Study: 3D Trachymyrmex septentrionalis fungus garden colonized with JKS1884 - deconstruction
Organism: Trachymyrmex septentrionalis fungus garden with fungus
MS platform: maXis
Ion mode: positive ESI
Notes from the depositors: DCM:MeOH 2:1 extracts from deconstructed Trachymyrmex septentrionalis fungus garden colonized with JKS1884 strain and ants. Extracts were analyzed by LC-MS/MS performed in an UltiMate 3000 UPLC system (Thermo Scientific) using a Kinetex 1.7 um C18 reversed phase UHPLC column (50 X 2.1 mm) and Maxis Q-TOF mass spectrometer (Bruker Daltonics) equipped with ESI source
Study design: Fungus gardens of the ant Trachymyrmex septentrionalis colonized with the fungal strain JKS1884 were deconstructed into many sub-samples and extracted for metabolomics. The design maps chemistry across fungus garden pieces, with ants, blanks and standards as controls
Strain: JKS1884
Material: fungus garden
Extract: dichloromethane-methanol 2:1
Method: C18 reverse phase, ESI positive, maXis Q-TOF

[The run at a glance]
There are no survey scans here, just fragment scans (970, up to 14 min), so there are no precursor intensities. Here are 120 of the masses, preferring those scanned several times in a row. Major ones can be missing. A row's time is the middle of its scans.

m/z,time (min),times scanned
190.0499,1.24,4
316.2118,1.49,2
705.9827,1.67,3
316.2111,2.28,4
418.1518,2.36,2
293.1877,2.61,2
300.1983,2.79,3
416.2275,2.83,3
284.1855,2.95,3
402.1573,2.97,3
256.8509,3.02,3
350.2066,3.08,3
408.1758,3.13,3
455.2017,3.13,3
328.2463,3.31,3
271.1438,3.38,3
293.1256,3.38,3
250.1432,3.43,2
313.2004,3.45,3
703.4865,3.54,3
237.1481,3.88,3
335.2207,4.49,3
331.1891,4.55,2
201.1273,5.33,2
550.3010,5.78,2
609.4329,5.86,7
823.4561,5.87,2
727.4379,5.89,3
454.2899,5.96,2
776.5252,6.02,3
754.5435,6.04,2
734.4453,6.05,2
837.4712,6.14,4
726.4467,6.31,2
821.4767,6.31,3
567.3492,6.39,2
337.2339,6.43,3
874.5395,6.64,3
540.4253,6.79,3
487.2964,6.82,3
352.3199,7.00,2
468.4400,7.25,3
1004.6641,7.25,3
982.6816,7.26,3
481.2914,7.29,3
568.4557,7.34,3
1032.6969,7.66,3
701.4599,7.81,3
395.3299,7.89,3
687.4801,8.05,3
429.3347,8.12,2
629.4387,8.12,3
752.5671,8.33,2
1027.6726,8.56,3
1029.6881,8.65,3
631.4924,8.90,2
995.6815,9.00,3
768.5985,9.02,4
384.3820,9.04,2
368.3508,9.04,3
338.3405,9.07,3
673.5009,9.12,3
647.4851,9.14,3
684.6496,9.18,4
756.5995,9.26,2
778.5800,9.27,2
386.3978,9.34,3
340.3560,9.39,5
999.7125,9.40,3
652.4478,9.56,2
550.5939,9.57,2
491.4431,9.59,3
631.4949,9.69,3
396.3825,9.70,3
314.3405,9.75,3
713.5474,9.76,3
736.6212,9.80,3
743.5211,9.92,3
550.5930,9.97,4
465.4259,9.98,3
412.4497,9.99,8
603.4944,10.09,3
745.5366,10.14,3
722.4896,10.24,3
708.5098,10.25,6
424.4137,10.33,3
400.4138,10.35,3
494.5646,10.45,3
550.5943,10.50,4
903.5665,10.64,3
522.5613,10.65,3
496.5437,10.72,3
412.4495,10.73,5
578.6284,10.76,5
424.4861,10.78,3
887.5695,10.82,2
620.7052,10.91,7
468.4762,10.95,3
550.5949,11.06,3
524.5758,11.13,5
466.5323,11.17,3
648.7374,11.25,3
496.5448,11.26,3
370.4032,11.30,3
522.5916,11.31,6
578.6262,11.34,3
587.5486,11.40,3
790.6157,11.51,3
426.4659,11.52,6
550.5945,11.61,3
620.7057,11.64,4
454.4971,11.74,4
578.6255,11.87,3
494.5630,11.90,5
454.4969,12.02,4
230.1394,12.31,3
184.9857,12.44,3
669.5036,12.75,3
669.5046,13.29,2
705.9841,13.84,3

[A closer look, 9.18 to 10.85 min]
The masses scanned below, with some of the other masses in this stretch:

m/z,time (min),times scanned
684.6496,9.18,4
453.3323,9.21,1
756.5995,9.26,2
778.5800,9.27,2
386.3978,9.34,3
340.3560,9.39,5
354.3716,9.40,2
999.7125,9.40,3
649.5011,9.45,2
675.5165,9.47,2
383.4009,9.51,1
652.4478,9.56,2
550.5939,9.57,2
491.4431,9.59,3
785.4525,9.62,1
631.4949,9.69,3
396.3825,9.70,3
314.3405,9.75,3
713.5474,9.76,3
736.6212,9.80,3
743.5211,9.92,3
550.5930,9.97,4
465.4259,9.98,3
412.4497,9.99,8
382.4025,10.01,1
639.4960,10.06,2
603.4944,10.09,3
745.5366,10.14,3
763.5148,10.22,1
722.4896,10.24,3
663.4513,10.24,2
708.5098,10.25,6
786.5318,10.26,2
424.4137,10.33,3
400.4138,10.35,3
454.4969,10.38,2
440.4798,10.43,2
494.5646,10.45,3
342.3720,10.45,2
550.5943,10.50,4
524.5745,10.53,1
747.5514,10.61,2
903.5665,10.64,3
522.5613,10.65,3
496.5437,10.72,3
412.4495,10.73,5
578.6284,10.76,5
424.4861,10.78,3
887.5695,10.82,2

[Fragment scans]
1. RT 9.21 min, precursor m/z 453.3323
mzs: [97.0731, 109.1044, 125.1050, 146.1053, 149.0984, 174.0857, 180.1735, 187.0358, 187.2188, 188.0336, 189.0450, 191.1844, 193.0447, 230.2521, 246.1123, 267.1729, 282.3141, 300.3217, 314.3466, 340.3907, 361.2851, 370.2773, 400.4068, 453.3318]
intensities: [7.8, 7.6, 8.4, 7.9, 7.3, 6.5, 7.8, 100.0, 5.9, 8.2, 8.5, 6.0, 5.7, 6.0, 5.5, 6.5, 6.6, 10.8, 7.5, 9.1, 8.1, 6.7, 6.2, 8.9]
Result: Ion formula probably C28H46NaO3+. Another ion of the same compound would help confirm this.

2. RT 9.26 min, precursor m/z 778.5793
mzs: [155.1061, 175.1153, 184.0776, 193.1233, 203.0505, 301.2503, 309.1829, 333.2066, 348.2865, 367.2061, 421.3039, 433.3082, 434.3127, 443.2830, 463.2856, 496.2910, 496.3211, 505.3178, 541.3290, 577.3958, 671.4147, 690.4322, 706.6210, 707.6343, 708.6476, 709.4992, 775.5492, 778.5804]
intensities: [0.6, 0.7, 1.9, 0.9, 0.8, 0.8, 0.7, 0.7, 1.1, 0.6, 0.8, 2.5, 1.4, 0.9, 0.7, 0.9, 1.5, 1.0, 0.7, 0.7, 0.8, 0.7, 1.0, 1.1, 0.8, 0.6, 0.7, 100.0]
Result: Ion formula probably C43H81NNaO9+. This scan alone may not settle the call.

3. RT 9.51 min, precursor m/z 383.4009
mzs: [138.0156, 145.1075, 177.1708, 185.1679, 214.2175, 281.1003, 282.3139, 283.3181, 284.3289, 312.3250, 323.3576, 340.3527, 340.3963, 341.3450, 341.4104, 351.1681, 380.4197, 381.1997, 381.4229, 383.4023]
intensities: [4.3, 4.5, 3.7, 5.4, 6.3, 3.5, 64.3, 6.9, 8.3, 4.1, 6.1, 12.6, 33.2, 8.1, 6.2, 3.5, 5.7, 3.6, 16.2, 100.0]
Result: Ion formula probably C24H51N2O+. This scan alone may not settle the call.

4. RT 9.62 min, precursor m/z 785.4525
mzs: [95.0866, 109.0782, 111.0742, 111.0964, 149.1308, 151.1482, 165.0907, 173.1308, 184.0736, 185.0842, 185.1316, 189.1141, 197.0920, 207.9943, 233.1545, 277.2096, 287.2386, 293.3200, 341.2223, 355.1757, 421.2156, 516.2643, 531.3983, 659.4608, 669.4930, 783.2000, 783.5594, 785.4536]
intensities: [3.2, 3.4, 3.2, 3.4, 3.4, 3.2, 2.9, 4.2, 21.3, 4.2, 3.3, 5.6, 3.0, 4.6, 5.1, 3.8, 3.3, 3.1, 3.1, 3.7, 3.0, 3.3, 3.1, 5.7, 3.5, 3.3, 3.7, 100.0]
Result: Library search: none. Formula: undetermined. Fragments with one fitting formula: 151.1482 C11H19+, 95.0866 C7H11+.

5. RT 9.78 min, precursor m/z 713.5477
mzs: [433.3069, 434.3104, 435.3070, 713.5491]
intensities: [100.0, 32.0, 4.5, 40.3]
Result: Ion formula probably C46H74NaO4+. Likely class: Steroids and steroid derivatives.
Peak assignments: 713.5491 C46H74NaO4+ precursor; 433.3069 C28H42NaO2+

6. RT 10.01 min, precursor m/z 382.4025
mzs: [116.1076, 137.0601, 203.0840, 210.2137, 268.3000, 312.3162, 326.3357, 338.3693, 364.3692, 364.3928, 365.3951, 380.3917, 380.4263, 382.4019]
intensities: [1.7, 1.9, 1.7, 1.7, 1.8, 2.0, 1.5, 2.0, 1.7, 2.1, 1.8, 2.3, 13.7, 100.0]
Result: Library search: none. Formula: undetermined. Neutral losses: H2O to 364.3928. Fragments with one fitting formula: 116.1076 C6H14NO+.

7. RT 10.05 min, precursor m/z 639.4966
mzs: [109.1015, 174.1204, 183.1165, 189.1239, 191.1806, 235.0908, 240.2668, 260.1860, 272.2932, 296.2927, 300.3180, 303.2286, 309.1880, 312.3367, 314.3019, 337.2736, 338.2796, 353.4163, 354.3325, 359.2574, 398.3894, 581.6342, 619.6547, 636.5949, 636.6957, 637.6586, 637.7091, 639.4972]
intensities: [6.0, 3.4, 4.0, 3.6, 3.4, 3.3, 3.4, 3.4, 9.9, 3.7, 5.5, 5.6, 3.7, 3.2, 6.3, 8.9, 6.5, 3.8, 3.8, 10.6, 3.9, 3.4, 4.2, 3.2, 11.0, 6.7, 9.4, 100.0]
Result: Ion formula probably C41H67O5+. This scan alone may not settle the call.

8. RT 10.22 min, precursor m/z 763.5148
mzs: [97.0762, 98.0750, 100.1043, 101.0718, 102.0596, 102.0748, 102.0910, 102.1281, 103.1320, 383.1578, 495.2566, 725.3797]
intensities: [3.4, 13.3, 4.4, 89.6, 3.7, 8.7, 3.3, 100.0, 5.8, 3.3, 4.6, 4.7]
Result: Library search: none. Formula: undetermined. Fragments with one fitting formula: 102.1281 C6H16N+, 101.0718 C4H9N2O+.

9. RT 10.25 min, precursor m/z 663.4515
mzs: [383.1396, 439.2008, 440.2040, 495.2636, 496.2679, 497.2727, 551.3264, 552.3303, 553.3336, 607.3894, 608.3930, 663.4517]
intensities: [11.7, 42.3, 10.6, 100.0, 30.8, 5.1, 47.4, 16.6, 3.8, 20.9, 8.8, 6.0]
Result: Ion formula probably C42H64O4P+. Another ion of the same compound would help confirm this.

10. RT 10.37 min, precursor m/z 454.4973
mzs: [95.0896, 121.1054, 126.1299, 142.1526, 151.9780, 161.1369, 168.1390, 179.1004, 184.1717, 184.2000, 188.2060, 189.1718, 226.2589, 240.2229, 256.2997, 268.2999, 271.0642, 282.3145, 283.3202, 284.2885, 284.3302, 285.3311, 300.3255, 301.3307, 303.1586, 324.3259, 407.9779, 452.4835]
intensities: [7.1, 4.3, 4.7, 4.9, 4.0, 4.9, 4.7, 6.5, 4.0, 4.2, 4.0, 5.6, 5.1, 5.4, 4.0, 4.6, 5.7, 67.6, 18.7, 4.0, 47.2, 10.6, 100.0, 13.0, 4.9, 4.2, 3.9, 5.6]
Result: Ion formula probably C30H64NO+. This scan alone may not settle the call.
Peak assignments: 300.3255 C19H42NO+ loss of C11H22; 284.3302 C19H42N+ loss of C11H22O; 268.2999 C18H38N+ loss of C12H26O

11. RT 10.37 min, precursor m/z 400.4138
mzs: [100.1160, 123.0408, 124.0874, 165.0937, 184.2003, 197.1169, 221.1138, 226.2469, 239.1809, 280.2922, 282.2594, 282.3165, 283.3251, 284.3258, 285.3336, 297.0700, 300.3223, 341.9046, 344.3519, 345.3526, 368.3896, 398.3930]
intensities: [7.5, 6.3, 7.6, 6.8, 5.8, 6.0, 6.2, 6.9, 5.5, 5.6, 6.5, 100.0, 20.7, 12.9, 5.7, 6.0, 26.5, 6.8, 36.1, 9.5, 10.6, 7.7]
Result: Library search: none. Ranked ion formulas (unconfirmed): C25H54NO2+, score 0.29. Neutral losses: CH4O to 368.3896, C4H8 to 344.3519.

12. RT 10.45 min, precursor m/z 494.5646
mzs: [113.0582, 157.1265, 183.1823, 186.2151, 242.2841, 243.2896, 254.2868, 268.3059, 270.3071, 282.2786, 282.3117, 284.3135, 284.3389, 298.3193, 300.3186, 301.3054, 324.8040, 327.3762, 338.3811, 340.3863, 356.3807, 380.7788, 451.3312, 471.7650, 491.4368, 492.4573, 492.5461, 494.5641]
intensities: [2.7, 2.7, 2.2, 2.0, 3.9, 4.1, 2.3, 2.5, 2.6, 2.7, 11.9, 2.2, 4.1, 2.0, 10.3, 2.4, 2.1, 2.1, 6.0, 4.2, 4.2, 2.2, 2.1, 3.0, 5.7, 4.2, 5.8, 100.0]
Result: Ion formula probably C34H72N+.

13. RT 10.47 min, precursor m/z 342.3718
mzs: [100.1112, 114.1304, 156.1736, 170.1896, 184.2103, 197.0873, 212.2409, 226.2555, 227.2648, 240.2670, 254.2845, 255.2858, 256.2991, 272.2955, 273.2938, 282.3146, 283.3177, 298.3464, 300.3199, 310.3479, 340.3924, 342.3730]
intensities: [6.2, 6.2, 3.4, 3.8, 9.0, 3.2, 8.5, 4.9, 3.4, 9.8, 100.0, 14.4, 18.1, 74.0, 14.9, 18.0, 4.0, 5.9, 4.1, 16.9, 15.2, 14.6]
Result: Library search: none. Ranked ion formulas (unconfirmed): C22H48NO+, score 0.62. If right, neutral C22H47NO, [M+H]+. Assuming C22H48NO+: assigned ions: 310.3479 C21H44N+, 298.3464 C20H44N+, 282.3146 C19H40N+, 272.2955 C17H38NO+, 256.2991 C17H38N+, 254.2845 C17H36N+. Neutral losses: CH4O to 310.3479.

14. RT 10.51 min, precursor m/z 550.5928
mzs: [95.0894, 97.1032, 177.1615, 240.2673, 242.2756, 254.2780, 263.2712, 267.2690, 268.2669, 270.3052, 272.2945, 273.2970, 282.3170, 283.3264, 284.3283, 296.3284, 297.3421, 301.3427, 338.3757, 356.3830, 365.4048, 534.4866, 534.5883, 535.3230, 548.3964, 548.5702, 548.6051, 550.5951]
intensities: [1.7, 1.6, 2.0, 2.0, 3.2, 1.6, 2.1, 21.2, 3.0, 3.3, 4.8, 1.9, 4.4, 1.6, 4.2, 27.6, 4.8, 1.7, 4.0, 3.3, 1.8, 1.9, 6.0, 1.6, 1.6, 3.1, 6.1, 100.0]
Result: Ion formula probably C37H76NO+. This scan alone may not settle the call.

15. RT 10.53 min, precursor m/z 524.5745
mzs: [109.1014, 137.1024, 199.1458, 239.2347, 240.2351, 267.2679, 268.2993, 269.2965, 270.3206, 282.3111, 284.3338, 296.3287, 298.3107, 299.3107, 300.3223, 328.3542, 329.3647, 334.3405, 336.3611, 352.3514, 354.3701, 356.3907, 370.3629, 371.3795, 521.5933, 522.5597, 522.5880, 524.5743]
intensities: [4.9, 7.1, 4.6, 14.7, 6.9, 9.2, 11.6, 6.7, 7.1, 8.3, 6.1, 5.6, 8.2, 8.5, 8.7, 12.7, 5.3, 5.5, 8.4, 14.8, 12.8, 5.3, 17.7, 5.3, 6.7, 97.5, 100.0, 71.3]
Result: Ion formula probably C35H74NO+.

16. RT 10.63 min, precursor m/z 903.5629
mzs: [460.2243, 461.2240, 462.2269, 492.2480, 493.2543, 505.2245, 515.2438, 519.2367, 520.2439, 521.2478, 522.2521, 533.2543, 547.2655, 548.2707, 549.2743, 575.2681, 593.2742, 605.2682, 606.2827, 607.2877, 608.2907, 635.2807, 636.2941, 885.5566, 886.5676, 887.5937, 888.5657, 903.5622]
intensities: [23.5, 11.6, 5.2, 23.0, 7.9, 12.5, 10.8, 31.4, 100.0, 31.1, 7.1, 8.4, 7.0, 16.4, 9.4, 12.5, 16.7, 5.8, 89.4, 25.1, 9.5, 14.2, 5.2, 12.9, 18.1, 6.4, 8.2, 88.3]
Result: Ion formula probably C55H75N4O7+. This spectrum alone may not be enough to confirm it.
Peak assignments: 903.5622 C55H75N4O7+ precursor; 885.5566 C55H73N4O6+ loss of H2O; 636.2941 C39H42NO7+; 606.2827 C36H38N4O5+•; 605.2682 C37H37N2O6+; 593.2742 C35H37N4O5+; 575.2681 C35H35N4O4+; 548.2707 C35H36N2O4+•; 520.2439 C29H34N3O6+; 519.2367 C31H35O7+; 492.2480 C28H34N3O5+; 461.2240 C31H29N2O2+; 460.2243 C27H30N3O4+

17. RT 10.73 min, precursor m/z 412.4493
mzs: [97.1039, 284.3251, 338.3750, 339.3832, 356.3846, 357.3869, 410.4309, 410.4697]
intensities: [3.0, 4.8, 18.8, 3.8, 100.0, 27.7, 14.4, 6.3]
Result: Ion formula probably C27H58NO+. This scan alone may not settle the call. Some main peaks are unassigned, so the spectrum may be mixed.

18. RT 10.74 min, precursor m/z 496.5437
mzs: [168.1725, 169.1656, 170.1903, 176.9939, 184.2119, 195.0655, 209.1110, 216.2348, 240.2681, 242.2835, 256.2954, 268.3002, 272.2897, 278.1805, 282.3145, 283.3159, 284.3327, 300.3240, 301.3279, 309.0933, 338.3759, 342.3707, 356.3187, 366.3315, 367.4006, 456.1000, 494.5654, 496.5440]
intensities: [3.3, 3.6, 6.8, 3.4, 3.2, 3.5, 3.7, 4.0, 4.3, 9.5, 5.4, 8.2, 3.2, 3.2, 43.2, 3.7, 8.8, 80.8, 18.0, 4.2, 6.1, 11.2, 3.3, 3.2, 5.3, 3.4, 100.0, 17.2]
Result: Ion formula probably C33H70NO+.

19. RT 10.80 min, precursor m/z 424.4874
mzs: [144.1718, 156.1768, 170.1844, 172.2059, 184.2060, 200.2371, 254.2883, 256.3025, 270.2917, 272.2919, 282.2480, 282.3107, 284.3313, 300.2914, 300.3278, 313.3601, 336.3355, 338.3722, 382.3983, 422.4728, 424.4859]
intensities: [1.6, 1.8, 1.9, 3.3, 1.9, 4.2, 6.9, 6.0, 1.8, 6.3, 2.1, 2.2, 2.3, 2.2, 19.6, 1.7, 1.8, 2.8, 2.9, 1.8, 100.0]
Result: Ion formula probably C29H62N+.

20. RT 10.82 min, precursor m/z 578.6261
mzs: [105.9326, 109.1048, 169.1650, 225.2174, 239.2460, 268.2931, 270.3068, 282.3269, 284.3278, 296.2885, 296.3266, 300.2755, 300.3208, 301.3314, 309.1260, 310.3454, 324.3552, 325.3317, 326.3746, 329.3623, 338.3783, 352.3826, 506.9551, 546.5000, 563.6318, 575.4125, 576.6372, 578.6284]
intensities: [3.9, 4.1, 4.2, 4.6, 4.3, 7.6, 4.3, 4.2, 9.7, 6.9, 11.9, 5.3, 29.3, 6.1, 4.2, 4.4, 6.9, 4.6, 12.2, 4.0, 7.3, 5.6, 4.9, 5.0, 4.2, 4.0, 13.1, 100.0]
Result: Ion formula probably C39H80NO+. This scan alone may not settle the call.

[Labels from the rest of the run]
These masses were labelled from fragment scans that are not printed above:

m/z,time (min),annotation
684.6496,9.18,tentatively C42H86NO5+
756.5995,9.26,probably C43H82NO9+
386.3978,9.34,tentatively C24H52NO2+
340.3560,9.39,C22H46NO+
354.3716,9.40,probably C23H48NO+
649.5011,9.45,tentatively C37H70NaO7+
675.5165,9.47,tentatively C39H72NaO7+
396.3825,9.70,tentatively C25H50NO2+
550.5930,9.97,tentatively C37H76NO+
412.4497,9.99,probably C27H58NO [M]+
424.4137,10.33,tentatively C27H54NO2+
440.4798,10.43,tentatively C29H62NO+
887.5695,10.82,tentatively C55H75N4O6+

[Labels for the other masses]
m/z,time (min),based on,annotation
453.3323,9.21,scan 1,tentatively C28H46NaO3+
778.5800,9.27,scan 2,tentatively C43H81NNaO9+
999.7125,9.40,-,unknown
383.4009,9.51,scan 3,tentatively C24H51N2O+
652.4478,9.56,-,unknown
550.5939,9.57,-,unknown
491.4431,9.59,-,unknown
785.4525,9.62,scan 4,unknown
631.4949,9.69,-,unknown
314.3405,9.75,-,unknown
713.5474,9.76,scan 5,tentatively C46H74NaO4+
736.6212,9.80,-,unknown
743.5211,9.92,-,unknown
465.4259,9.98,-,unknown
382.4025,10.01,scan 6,unknown
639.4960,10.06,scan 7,tentatively C41H67O5+
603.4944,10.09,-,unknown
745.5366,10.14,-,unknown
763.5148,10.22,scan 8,unknown
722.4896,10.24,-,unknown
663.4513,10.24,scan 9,tentatively C42H64O4P+
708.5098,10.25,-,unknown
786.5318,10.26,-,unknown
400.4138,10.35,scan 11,unknown
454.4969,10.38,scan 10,tentatively C30H64NO+
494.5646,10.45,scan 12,tentatively C34H72N+
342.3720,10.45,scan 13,unknown
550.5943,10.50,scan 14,tentatively C37H76NO+
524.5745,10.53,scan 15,tentatively C35H74NO+
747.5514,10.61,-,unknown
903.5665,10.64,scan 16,tentatively C55H75N4O7+
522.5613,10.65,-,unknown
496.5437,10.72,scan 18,tentatively C33H70NO+
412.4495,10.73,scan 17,tentatively C27H58NO+ (the spectrum may be mixed)
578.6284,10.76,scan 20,tentatively C39H80NO+
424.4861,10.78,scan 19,tentatively C29H62N+